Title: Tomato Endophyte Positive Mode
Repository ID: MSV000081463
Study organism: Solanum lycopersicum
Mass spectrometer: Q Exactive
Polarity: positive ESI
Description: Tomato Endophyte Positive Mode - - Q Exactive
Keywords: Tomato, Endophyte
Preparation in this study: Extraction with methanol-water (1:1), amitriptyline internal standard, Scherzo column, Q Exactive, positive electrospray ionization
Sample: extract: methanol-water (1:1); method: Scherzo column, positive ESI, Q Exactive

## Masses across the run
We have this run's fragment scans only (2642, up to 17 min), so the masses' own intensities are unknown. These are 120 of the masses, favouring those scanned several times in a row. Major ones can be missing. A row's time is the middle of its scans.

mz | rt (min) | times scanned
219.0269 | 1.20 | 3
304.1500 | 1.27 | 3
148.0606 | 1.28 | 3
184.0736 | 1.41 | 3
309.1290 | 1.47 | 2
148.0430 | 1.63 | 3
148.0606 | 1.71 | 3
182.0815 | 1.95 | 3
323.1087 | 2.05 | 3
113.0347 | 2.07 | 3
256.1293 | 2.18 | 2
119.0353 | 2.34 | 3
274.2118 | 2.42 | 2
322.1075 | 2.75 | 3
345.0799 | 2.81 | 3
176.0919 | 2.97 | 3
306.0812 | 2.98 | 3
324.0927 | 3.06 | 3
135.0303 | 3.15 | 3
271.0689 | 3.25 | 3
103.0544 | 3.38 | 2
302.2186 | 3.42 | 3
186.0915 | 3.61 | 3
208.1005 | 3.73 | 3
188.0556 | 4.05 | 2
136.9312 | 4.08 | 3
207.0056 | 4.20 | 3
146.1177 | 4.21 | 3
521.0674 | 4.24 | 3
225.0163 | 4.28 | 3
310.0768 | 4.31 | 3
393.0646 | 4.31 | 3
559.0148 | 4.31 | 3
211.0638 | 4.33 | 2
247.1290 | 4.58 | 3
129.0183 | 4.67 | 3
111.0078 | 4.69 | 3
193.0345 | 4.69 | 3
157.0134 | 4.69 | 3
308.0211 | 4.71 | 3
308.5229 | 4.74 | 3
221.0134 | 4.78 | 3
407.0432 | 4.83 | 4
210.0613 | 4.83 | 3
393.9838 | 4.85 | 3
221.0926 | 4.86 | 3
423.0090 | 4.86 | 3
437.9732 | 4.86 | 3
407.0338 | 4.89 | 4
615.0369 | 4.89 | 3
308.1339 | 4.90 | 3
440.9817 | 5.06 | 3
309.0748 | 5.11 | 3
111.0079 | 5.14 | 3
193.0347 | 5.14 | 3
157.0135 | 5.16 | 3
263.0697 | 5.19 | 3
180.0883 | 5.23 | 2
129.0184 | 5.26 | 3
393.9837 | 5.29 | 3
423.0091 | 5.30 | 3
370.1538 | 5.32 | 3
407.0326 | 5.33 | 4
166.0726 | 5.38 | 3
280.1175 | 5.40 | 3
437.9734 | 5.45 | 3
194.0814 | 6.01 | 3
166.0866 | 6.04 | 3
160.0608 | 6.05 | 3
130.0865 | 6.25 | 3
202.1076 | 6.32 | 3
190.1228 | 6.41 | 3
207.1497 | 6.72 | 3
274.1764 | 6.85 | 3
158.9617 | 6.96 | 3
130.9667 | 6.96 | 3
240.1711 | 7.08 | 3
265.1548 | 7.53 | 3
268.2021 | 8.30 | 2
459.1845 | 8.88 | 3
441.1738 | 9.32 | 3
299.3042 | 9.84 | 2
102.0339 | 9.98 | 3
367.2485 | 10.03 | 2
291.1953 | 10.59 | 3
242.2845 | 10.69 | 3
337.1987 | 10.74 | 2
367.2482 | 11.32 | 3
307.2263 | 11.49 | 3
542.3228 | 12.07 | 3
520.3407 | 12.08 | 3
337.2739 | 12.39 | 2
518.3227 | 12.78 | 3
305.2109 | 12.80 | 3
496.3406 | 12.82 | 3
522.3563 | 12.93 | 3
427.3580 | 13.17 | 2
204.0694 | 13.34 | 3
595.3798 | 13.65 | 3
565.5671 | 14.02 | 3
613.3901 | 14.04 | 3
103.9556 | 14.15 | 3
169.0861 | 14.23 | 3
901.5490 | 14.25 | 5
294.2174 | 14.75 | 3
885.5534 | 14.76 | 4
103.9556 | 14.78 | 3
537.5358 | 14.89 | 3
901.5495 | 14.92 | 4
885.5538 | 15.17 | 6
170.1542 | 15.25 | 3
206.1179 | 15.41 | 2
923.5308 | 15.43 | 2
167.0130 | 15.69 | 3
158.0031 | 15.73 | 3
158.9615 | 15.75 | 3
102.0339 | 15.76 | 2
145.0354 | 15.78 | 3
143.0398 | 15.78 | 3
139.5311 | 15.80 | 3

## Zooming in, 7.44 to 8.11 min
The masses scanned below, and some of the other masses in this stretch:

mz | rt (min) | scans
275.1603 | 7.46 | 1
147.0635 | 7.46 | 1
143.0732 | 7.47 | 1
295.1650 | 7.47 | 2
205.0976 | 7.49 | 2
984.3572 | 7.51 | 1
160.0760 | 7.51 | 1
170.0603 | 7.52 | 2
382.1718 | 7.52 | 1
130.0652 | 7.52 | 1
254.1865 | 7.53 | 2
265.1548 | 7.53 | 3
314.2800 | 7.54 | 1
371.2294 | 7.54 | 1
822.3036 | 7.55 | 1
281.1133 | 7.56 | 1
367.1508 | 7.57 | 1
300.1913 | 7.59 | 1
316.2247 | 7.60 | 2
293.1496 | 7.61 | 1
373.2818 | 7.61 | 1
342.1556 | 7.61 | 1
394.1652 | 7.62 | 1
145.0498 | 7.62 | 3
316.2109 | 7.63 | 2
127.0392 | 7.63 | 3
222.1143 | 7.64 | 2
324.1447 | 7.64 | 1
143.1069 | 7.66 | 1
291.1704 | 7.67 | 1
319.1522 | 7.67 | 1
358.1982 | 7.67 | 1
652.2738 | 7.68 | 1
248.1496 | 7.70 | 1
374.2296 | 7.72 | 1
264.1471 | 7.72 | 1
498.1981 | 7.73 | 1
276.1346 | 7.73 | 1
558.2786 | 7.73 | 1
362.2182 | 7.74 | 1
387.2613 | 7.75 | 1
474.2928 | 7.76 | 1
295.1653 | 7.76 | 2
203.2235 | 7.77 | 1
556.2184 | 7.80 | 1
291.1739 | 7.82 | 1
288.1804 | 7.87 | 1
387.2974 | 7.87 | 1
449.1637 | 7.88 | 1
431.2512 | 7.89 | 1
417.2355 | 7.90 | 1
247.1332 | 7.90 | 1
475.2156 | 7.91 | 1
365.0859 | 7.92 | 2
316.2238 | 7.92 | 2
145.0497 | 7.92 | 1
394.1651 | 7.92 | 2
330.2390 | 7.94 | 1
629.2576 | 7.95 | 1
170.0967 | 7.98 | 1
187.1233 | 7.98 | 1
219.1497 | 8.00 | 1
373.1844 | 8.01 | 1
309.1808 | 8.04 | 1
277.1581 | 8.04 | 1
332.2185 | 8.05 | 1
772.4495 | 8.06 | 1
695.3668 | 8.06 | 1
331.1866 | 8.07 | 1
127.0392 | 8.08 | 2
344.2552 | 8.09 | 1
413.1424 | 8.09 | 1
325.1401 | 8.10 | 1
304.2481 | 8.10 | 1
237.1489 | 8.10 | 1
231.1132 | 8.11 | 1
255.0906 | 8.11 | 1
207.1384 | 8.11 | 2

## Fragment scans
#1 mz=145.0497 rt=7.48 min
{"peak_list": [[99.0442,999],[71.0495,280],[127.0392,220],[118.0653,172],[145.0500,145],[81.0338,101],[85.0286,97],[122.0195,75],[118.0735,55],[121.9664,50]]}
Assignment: The ion is C6H9O4+.
Peak assignments: 71.0495 = C4H7O+ (C2H2O3 lost); 81.0338 = C5H5O+ (CH2O2 + H2O lost); 85.0286 = C4H5O2+ (C2H4O2 lost); 99.0442 = C5H7O2+ (CH2O2 lost); 127.0392 = C6H7O3+ (H2O lost); 145.0500 = precursor

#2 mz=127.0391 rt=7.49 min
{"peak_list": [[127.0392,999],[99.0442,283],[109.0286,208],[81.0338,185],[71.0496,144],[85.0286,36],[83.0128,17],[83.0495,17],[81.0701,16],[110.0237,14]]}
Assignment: The ion is C6H7O3+. May be an in-source fragment.
Peak assignments: 71.0496 = C4H7O+ (C2O2 lost); 81.0338 = C5H5O+ (CH2O2 lost); 83.0128 = C4H3O2+ (C2H4O lost); 83.0495 = C5H7O+ (CO2 lost); 85.0286 = C4H5O2+ (C2H2O lost); 99.0442 = C5H7O2+ (CO lost); 109.0286 = C6H5O2+ (H2O lost); 127.0392 = precursor

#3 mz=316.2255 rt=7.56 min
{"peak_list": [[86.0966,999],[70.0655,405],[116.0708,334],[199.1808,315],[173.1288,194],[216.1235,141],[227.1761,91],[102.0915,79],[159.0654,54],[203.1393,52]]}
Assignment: C15H30N3O4+; most likely C15H29N3O4 as [M+H]+. No structure assigned.
Peak assignments: 70.0655 = C4H8N+; 86.0966 = C5H12N+; 102.0915 = C5H12NO+; 116.0708 = C5H10NO2+; 159.0654 = C7H11O4+; 173.1288 = C8H17N2O2+; 199.1808 = C11H23N2O+; 203.1393 = C9H19N2O3+; 216.1235 = C10H18NO4+; 227.1761 = C12H23N2O2+ (C3H7NO2 lost)

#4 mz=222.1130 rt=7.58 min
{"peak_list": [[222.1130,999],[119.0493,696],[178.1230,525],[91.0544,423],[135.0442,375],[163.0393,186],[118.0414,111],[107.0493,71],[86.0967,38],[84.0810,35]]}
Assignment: The ion is C12H16NO3+.
Peak assignments: 84.0810 = C5H10N+; 86.0967 = C5H12N+; 91.0544 = C7H7+; 107.0493 = C7H7O+; 118.0414 = C8H6O+•; 119.0493 = C8H7O+; 135.0442 = C8H7O2+ (C4H9NO lost); 163.0393 = C9H7O3+ (C3H9N lost); 178.1230 = C11H16NO+ (CO2 lost); 222.1130 = precursor

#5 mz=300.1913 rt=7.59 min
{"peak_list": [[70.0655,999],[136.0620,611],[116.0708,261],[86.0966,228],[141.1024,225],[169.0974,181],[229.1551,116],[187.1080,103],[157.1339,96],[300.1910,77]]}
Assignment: C14H26N3O4+; most likely C14H25N3O4 as [M+H]+. No structure assigned. Class: Carboxylic acids and derivatives.
Peak assignments: 70.0655 = C4H8N+; 86.0966 = C5H12N+; 116.0708 = C5H10NO2+; 141.1024 = C7H13N2O+; 157.1339 = C8H17N2O+; 169.0974 = C8H13N2O2+; 187.1080 = C8H15N2O3+; 229.1551 = C11H21N2O3+ (C3H5NO lost); 300.1910 = precursor
Candidates for C14H25N3O4 [M+H]+, with the chance of each: Ala-Ile-Pro, CCC(C)C(NC(=O)C(C)N)C(=O)N1CCCC1C(=O)O (0.17); Ile-Ala-Pro, CCC(C)C(N)C(=O)NC(C)C(=O)N1CCCC1C(=O)O (0.07); Leu-Ala-Pro, CC(C)CC(N)C(=O)NC(C)C(=O)N1CCCC1C(=O)O (0.06); other (0.70)

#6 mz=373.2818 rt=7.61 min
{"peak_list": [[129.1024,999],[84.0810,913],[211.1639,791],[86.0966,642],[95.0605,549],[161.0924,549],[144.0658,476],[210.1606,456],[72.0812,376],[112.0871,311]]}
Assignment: C18H37N4O4+; most likely C18H36N4O4 as [M+H]+. No structure assigned.
Peak assignments: 72.0812 = C4H10N+; 84.0810 = C5H10N+; 86.0966 = C5H12N+; 95.0605 = C5H7N2+; 112.0871 = C5H10N3+; 129.1024 = C6H13N2O+; 144.0658 = C6H10NO3+; 161.0924 = C6H13N2O3+; 210.1606 = C11H20N3O+

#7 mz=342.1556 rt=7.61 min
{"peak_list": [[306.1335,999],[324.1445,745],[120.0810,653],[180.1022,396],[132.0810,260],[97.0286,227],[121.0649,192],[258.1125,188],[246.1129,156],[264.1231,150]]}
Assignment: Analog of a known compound (O=CC(NC(Cc1ccccc1)C(=O)O)C(O)C(O)C(O)CO); mass difference +14.0157, +CH2. Ion C16H24NO7+, neutral C16H23NO7. The scaffold is a hypothesis.
Peak assignments: 97.0286 = C5H5O2+; 120.0810 = C8H10N+; 121.0649 = C8H9O+; 132.0810 = C9H10N+; 180.1022 = C10H14NO2+; 246.1129 = C14H16NO3+; 258.1125 = C15H16NO3+; 264.1231 = C14H18NO4+ (C2H6O3 lost); 306.1335 = C16H20NO5+ (2 H2O lost); 324.1445 = C16H22NO6+ (H2O lost)

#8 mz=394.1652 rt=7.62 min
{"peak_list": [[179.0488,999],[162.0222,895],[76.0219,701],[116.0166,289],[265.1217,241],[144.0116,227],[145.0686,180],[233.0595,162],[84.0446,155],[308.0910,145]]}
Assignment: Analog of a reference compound (CCCCCCCCCC(=O)NC(CCC(=O)NC(CS)C(=O)NCC(=O)O)C(=O)O); mass difference -68.0626, -C5H8. Likely C15H27N3O7S, observed as [M+H]+. The link is tentative.
Peak assignments: 76.0219 = C2H6NS+; 84.0446 = C4H6NO+; 116.0166 = C4H6NOS+; 144.0116 = C5H6NO2S+; 145.0686 = C7H13OS+; 162.0222 = C5H8NO3S+; 233.0595 = C8H13N2O4S+; 265.1217 = C10H21N2O4S+; 308.0910 = C10H18N3O6S+ (C5H10O lost)

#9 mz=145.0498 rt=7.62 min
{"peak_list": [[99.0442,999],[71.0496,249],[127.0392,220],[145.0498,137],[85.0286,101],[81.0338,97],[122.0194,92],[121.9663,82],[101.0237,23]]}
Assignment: The ion is C6H9O4+. May be an in-source fragment.
Peak assignments: 71.0496 = C4H7O+ (C2H2O3 lost); 81.0338 = C5H5O+ (CH2O2 + H2O lost); 85.0286 = C4H5O2+ (C2H4O2 lost); 99.0442 = C5H7O2+ (CH2O2 lost); 127.0392 = C6H7O3+ (H2O lost); 145.0498 = precursor

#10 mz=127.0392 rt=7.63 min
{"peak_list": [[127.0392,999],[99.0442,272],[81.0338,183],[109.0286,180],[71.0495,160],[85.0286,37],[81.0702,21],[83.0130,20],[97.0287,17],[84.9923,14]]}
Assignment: The ion is C6H7O3+. May be an in-source fragment.
Peak assignments: 71.0495 = C4H7O+ (C2O2 lost); 81.0338 = C5H5O+ (CH2O2 lost); 83.0130 = C4H3O2+ (C2H4O lost); 84.9923 = C3HO3+ (C3H6 lost); 85.0286 = C4H5O2+ (C2H2O lost); 97.0287 = C5H5O2+ (CH2O lost); 99.0442 = C5H7O2+ (CO lost); 109.0286 = C6H5O2+ (H2O lost); 127.0392 = precursor

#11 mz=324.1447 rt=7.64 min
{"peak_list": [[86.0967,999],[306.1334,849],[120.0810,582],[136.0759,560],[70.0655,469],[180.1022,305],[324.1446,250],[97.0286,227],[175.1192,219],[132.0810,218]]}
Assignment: The ion is C16H22NO6+.
Peak assignments: 70.0655 = C4H8N+; 86.0967 = C5H12N+; 97.0286 = C5H5O2+; 120.0810 = C8H10N+; 132.0810 = C9H10N+; 136.0759 = C8H10NO+; 180.1022 = C10H14NO2+; 306.1334 = C16H20NO5+ (H2O lost); 324.1446 = precursor

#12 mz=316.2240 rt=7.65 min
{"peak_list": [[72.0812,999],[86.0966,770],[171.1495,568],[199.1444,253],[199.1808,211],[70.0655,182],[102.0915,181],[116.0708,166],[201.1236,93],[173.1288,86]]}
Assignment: C15H30N3O4+; most likely C15H29N3O4 as [M+H]+. No structure assigned.
Peak assignments: 70.0655 = C4H8N+; 72.0812 = C4H10N+; 86.0966 = C5H12N+; 102.0915 = C5H12NO+; 116.0708 = C5H10NO2+; 171.1495 = C9H19N2O+; 173.1288 = C8H17N2O2+; 199.1444 = C10H19N2O2+; 199.1808 = C11H23N2O+; 201.1236 = C9H17N2O3+

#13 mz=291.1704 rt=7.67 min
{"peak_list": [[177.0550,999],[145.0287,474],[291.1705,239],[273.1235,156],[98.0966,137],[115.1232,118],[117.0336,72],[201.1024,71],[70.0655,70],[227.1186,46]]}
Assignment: C16H23N2O3+; most likely C16H22N2O3 as [M+H]+. No structure assigned.
Peak assignments: 70.0655 = C4H8N+; 98.0966 = C6H12N+; 115.1232 = C6H15N2+; 117.0336 = C8H5O+; 145.0287 = C9H5O2+; 177.0550 = C10H9O3+; 201.1024 = C12H13N2O+ (C4H10O2 lost); 227.1186 = C14H15N2O+; 291.1705 = precursor
Candidates for C16H22N2O3 [M+H]+, with the chance of each: COc1cc(C=CC(=O)NC2CCN(C)CC2)ccc1O (in silico) (0.16); other (0.84)

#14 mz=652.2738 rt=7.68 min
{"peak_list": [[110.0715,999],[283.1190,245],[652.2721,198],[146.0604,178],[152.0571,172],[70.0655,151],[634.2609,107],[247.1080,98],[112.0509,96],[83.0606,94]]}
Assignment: C31H38N7O9+; most likely C31H37N7O9 as [M+H]+. No structure assigned. Class: Polypeptides.
Peak assignments: 70.0655 = C4H8N+; 83.0606 = C4H7N2+; 110.0715 = C5H8N3+; 112.0509 = C4H6N3O+; 146.0604 = C9H8NO+; 152.0571 = C5H6N5O+; 247.1080 = C13H15N2O3+; 634.2609 = C31H36N7O8+ (H2O lost); 652.2721 = precursor

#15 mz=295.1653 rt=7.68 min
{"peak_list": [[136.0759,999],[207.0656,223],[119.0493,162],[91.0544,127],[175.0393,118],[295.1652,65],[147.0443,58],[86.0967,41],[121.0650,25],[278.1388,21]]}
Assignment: [M+H]+ of C15H22N2O4: H-Tyr-Leu-OH, CC(C)CC(NC(=O)C(N)Cc1ccc(O)cc1)C(=O)O, or an isomer much like it. Class: Carboxylic acids and derivatives.
Peak assignments: 86.0967 = C5H12N+; 91.0544 = C7H7+; 119.0493 = C8H7O+; 136.0759 = C8H10NO+; 147.0443 = C9H7O2+; 207.0656 = C11H11O4+ (C4H12N2 lost); 295.1652 = precursor
Candidates for C15H22N2O4 [M+H]+, with the chance of each: H-Tyr-Leu-OH, CC(C)CC(NC(=O)C(N)Cc1ccc(O)cc1)C(=O)O (0.39); H-Tyr-Ile-OH, CCC(C)C(NC(=O)C(N)Cc1ccc(O)cc1)C(=O)O (0.09); other (0.52)

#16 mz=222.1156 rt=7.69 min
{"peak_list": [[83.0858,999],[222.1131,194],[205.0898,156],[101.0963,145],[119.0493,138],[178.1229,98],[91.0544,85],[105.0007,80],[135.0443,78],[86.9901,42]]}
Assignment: The ion is C9H20NO3S+. Class: Carboxylic acids and derivatives.
Peak assignments: 83.0858 = C6H11+; 86.9901 = C3H3OS+; 91.0544 = C7H7+; 101.0963 = C6H13O+; 105.0007 = C3H5O2S+; 119.0493 = C8H7O+; 205.0898 = C9H17O3S+ (NH3 lost)

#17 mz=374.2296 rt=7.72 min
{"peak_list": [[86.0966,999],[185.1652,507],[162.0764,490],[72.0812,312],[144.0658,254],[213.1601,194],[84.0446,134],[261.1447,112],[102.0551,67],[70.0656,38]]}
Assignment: C17H32N3O6+; most likely C17H31N3O6 as [M+H]+. No structure assigned.
Peak assignments: 72.0812 = C4H10N+; 84.0446 = C4H6NO+; 86.0966 = C5H12N+; 102.0551 = C4H8NO2+; 144.0658 = C6H10NO3+; 162.0764 = C6H12NO4+; 185.1652 = C10H21N2O+; 213.1601 = C11H21N2O2+; 261.1447 = C11H21N2O5+

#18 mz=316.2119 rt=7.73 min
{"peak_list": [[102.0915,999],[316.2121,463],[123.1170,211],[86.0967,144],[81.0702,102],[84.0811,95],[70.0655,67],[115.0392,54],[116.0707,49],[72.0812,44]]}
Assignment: C16H30NO5+; most likely C16H29NO5 as [M+H]+. No structure assigned. Class: Fatty Acyls.
Peak assignments: 70.0655 = C4H8N+; 72.0812 = C4H10N+; 81.0702 = C6H9+; 84.0811 = C5H10N+; 86.0967 = C5H12N+; 102.0915 = C5H12NO+; 115.0392 = C5H7O3+; 116.0707 = C5H10NO2+; 123.1170 = C9H15+; 316.2121 = precursor
Candidates for C16H29NO5 [M+H]+, with the chance of each: COC(=O)CCC(=O)OCCN1C(C)(C)CC(O)CC1(C)C (0.10); CC1(C)CC(OC(=O)CCCC(=O)O)CC(C)(C)N1CCO (in silico) (0.04); COC(=O)CCC(=O)OC1CC(C)(C)N(CCO)C(C)(C)C1 (in silico) (0.04); other (0.82)

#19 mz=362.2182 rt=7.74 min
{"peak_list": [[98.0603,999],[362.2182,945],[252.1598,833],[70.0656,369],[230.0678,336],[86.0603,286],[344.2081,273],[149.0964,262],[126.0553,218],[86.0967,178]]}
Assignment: Level 4: C17H31NO7 | [M+H]+.
Peak assignments: 70.0656 = C4H8N+; 86.0603 = C4H8NO+; 86.0967 = C5H12N+; 98.0603 = C5H8NO+; 126.0553 = C6H8NO2+; 149.0964 = C10H13O+; 252.1598 = C14H22NO3+; 344.2081 = C17H30NO6+ (H2O lost); 362.2182 = precursor

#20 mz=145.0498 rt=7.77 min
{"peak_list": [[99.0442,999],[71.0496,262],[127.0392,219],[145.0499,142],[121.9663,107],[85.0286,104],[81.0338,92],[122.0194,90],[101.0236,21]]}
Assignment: The ion is C6H9O4+.
Peak assignments: 71.0496 = C4H7O+ (C2H2O3 lost); 81.0338 = C5H5O+ (CH2O2 + H2O lost); 85.0286 = C4H5O2+ (C2H4O2 lost); 99.0442 = C5H7O2+ (CH2O2 lost); 127.0392 = C6H7O3+ (H2O lost); 145.0499 = precursor

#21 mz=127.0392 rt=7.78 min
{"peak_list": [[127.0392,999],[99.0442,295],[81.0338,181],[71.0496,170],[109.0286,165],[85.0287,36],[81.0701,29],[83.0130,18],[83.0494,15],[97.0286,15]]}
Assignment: The ion is C6H7O3+.
Peak assignments: 71.0496 = C4H7O+ (C2O2 lost); 81.0338 = C5H5O+ (CH2O2 lost); 83.0130 = C4H3O2+ (C2H4O lost); 83.0494 = C5H7O+ (CO2 lost); 85.0287 = C4H5O2+ (C2H2O lost); 97.0286 = C5H5O2+ (CH2O lost); 99.0442 = C5H7O2+ (CO lost); 109.0286 = C6H5O2+ (H2O lost); 127.0392 = precursor

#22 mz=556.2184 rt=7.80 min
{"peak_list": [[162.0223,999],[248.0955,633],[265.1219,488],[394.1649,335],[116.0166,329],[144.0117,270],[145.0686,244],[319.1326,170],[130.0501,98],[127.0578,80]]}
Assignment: C21H38N3O12S+; most likely C21H37N3O12S as [M+H]+. No structure assigned. Class: Carboxylic acids and derivatives.
Peak assignments: 116.0166 = C4H6NOS+; 127.0578 = C7H11S+; 130.0501 = C5H8NO3+; 144.0117 = C5H6NO2S+; 145.0686 = C7H13OS+; 162.0223 = C5H8NO3S+; 248.0955 = C10H18NO4S+; 319.1326 = C13H23N2O5S+; 394.1649 = C15H28N3O7S+

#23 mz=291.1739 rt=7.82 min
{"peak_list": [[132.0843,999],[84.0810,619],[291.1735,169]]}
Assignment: C13H27N2O3S+; most likely C13H26N2O3S as [M+H]+. No structure assigned. Class: Carboxylic acids and derivatives.
Peak assignments: 84.0810 = C5H10N+; 132.0843 = C6H14NS+; 291.1735 = precursor

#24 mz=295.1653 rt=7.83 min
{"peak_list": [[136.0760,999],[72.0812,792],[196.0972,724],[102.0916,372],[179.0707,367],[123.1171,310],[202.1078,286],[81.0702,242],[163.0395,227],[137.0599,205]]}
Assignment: C15H23N2O4+; most likely C15H22N2O4 as [M+H]+. No structure assigned. Class: Carboxylic acids and derivatives.
Peak assignments: 72.0812 = C4H10N+; 81.0702 = C6H9+; 102.0916 = C5H12NO+; 123.1171 = C9H15+; 136.0760 = C8H10NO+; 137.0599 = C8H9O2+; 163.0395 = C9H7O3+; 179.0707 = C10H11O3+; 196.0972 = C10H14NO3+ (C5H9NO lost); 202.1078 = C9H16NO4+ (C6H7N lost)
Candidates for C15H22N2O4 [M+H]+, with the chance of each: COC(=O)C(Cc1ccc(O)cc1)NC(=O)C(N)C(C)C (0.53); other (0.47)

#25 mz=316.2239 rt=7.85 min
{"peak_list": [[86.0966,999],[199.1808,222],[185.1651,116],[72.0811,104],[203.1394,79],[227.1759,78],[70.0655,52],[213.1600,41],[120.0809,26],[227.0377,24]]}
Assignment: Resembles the [M+H]+ spectrum of H-Leu-Ile-OH (CCC(C)C(NC(=O)C(N)CC(C)C)C(=O)O, m/z 245.1860); the precursor differs by +C3H5NO. Ion C15H30N3O4+, neutral C15H29N3O4. Reads as an alanine-size residue added. The link is tentative.
Peak assignments: 70.0655 = C4H8N+; 72.0811 = C4H10N+; 86.0966 = C5H12N+; 120.0809 = C8H10N+; 185.1651 = C10H21N2O+; 199.1808 = C11H23N2O+; 203.1394 = C9H19N2O3+

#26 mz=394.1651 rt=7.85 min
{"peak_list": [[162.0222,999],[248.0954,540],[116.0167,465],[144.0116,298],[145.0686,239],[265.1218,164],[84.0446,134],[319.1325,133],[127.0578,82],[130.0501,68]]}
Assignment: The ion is C15H28N3O7S+. Class: Carboxylic acids and derivatives.
Peak assignments: 84.0446 = C4H6NO+; 116.0167 = C4H6NOS+; 127.0578 = C7H11S+; 130.0501 = C5H8NO3+; 144.0116 = C5H6NO2S+; 145.0686 = C7H13OS+; 162.0222 = C5H8NO3S+; 248.0954 = C10H18NO4S+; 265.1218 = C10H21N2O4S+; 319.1325 = C13H23N2O5S+ (C2H5NO2 lost)

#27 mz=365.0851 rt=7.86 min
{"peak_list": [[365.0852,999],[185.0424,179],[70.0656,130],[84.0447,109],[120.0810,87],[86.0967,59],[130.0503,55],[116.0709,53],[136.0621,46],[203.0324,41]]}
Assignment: Mass differences fit C6H10O5 to 203.0324. Low-mass fragments fit 136.0621 C5H6N5+, 130.0503 C5H8NO3+, 120.0810 C8H10N+, 116.0709 C5H10NO2+, 86.0967 C5H12N+, 84.0447 C4H6NO+, 70.0656 C4H8N+. Commonly read as 136.0621 (protonated adenine), 120.0810 (phenylalanine immonium), 86.0967 (leucine or isoleucine immonium), though other structures fit.

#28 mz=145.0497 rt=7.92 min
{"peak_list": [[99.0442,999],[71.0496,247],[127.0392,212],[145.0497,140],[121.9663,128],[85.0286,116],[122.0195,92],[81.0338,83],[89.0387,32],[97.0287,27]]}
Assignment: The ion is C6H9O4+. May be an in-source fragment.
Peak assignments: 71.0496 = C4H7O+ (C2H2O3 lost); 81.0338 = C5H5O+ (CH2O2 + H2O lost); 85.0286 = C4H5O2+ (C2H4O2 lost); 99.0442 = C5H7O2+ (CH2O2 lost); 127.0392 = C6H7O3+ (H2O lost); 145.0497 = precursor

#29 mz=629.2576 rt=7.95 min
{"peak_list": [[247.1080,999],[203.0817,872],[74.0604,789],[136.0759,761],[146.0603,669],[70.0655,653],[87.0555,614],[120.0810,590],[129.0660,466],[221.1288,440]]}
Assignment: Low-mass fragments fit 136.0759 C8H10NO+, 129.0660 C5H9N2O2+, 120.0810 C8H10N+, 87.0555 C3H7N2O+, 74.0604 C3H8NO+, 70.0655 C4H8N+. Commonly read as 136.0759 (tyrosine immonium), 120.0810 (phenylalanine immonium), 70.0655 (proline immonium), though other structures fit. Candidate ion formulas, none certain: C28H41N2O14+ 0.09.

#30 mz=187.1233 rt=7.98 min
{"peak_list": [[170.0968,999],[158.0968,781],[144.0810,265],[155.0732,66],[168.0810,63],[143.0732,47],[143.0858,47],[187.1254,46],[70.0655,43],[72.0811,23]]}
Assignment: C12H15N2+; most likely C12H14N2 as [M+H]+. No structure assigned.
Peak assignments: 70.0655 = C4H8N+; 143.0858 = C11H11+ (CH4N2 lost); 144.0810 = C10H10N+ (C2H5N lost); 158.0968 = C11H12N+ (CH3N lost); 170.0968 = C12H12N+ (NH3 lost); 187.1254 = precursor

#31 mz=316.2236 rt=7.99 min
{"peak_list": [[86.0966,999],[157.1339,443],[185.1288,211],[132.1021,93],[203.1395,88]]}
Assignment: C15H30N3O4+; most likely C15H29N3O4 as [M+H]+. No structure assigned.
Peak assignments: 86.0966 = C5H12N+; 132.1021 = C6H14NO2+; 157.1339 = C8H17N2O+; 185.1288 = C9H17N2O2+; 203.1395 = C9H19N2O3+
Candidates for C15H29N3O4 [M+H]+, with the chance of each: Leu-Ala-Leu, CC(C)CC(N)C(=O)NC(C)C(=O)NC(CC(C)C)C(=O)O (0.13); other (0.87)

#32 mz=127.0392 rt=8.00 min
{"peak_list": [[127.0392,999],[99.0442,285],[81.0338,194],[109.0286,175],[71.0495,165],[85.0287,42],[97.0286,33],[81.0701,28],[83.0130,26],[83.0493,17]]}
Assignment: The ion is C6H7O3+. May be an in-source fragment.
Peak assignments: 71.0495 = C4H7O+ (C2O2 lost); 81.0338 = C5H5O+ (CH2O2 lost); 83.0130 = C4H3O2+ (C2H4O lost); 83.0493 = C5H7O+ (CO2 lost); 85.0287 = C4H5O2+ (C2H2O lost); 97.0286 = C5H5O2+ (CH2O lost); 99.0442 = C5H7O2+ (CO lost); 109.0286 = C6H5O2+ (H2O lost); 127.0392 = precursor

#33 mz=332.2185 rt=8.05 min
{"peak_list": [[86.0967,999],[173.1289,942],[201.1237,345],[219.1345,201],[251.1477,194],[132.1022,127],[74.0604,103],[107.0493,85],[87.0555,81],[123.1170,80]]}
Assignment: C15H30N3O5+; most likely C15H29N3O5 as [M+H]+. No structure assigned.
Peak assignments: 74.0604 = C3H8NO+; 86.0967 = C5H12N+; 87.0555 = C3H7N2O+; 107.0493 = C7H7O+; 123.1170 = C9H15+; 132.1022 = C6H14NO2+; 173.1289 = C8H17N2O2+; 201.1237 = C9H17N2O3+; 219.1345 = C9H19N2O4+
Candidates for C15H29N3O5 [M+H]+, with the chance of each: Ile-Ser-Ile, CCC(C)C(N)C(=O)NC(CO)C(=O)NC(C(=O)O)C(C)CC (0.11); Leu-Ser-Leu, CC(C)CC(N)C(=O)NC(CO)C(=O)NC(CC(C)C)C(=O)O (0.06); Ile-Ser-Leu, CCC(C)C(N)C(=O)NC(CO)C(=O)NC(CC(C)C)C(=O)O (0.04); Leu-Ser-Ile, CCC(C)C(NC(=O)C(CO)NC(=O)C(N)CC(C)C)C(=O)O (0.04); other (0.75)

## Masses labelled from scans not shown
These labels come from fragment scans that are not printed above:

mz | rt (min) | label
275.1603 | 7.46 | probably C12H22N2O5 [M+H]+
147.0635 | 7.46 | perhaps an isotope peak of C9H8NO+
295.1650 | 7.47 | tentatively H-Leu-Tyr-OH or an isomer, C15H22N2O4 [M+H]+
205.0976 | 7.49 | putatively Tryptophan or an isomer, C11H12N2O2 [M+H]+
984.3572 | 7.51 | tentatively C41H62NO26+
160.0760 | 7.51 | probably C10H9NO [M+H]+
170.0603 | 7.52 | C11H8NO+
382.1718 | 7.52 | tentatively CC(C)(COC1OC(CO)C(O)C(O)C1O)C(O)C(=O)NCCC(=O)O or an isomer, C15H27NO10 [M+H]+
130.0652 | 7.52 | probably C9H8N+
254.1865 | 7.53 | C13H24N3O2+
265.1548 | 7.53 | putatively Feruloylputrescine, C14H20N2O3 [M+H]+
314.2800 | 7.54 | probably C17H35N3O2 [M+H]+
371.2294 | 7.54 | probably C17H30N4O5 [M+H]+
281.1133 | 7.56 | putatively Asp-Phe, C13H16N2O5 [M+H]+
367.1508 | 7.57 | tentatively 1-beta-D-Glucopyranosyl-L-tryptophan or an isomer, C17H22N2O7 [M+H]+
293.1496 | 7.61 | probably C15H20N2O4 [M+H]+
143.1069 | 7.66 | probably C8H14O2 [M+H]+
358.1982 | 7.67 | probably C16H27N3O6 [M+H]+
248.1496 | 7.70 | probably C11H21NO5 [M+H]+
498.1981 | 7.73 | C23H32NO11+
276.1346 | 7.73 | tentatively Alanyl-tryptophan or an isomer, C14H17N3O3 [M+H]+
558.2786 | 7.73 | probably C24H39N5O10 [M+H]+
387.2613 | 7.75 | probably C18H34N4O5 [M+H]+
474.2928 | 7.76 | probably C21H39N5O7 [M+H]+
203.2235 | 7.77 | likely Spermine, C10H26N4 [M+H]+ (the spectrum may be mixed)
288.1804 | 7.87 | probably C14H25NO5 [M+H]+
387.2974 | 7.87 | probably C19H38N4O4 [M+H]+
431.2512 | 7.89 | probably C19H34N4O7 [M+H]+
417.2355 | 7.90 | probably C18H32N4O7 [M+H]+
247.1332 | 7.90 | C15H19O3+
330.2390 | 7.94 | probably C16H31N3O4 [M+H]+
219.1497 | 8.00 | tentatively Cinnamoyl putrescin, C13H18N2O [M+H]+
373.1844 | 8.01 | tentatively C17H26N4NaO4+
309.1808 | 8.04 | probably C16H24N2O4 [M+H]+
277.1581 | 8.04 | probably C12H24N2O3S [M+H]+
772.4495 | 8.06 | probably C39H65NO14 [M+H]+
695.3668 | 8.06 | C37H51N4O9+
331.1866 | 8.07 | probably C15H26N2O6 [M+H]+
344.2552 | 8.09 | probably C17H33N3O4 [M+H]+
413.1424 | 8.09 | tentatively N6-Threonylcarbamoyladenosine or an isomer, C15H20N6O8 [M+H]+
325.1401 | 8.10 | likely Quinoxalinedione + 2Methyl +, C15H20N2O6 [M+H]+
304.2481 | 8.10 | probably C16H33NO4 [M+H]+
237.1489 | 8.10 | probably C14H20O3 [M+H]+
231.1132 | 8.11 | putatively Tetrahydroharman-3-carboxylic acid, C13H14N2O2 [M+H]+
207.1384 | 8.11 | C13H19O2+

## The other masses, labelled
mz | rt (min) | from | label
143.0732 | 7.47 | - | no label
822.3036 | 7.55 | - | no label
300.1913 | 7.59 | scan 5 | probably C14H25N3O4 [M+H]+
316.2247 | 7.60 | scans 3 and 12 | probably C15H29N3O4 [M+H]+
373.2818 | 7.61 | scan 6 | probably C18H36N4O4 [M+H]+
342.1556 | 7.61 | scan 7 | C16H24NO7+
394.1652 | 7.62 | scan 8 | probably C15H27N3O7S [M+H]+
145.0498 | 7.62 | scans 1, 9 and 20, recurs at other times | C6H9O4+ (perhaps background, or a peak's tail)
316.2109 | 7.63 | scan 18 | probably C16H29NO5 [M+H]+
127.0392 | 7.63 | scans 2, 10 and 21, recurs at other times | C6H7O3+ (perhaps background, or a peak's tail)
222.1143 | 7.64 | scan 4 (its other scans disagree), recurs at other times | C12H16NO3+ (perhaps background, or a peak's tail)
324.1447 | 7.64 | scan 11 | C16H22NO6+
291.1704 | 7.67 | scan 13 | probably C16H22N2O3 [M+H]+
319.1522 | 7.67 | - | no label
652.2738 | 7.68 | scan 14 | probably C31H37N7O9 [M+H]+
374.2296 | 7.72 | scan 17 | probably C17H31N3O6 [M+H]+
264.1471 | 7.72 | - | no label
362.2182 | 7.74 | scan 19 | probably C17H31NO7 [M+H]+
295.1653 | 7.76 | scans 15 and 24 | H-Tyr-Leu-OH or an isomer, C15H22N2O4 [M+H]+
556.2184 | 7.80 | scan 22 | probably C21H37N3O12S [M+H]+
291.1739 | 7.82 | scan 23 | probably C13H26N2O3S [M+H]+
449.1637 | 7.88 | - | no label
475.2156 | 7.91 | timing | probably [M+2Na-H]+ of the molecule that gives 431.2512 (C19H34N4O7)
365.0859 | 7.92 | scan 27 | no label
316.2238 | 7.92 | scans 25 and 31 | probably C15H29N3O4 [M+H]+
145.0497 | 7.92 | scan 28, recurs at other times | C6H9O4+ (perhaps background, or a peak's tail)
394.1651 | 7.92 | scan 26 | C15H28N3O7S+
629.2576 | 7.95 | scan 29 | no label
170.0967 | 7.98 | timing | probably [M+H-NH3]+ of the molecule that gives 187.1233 (C12H14N2)
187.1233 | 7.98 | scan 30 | probably C12H14N2 [M+H]+
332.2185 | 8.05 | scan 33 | probably C15H29N3O5 [M+H]+
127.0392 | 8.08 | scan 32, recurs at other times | C6H7O3+ (perhaps background, or a peak's tail)
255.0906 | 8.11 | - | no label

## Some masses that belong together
- At 7.89 min, 2 masses probably come from one molecule, C19H34N4O7: 431.2512 [M+H]+ and 475.2156 [M+2Na-H]+.
- At 7.98 min, 2 masses probably come from one molecule, C12H14N2: 187.1233 [M+H]+ and 170.0967 [M+H-NH3]+.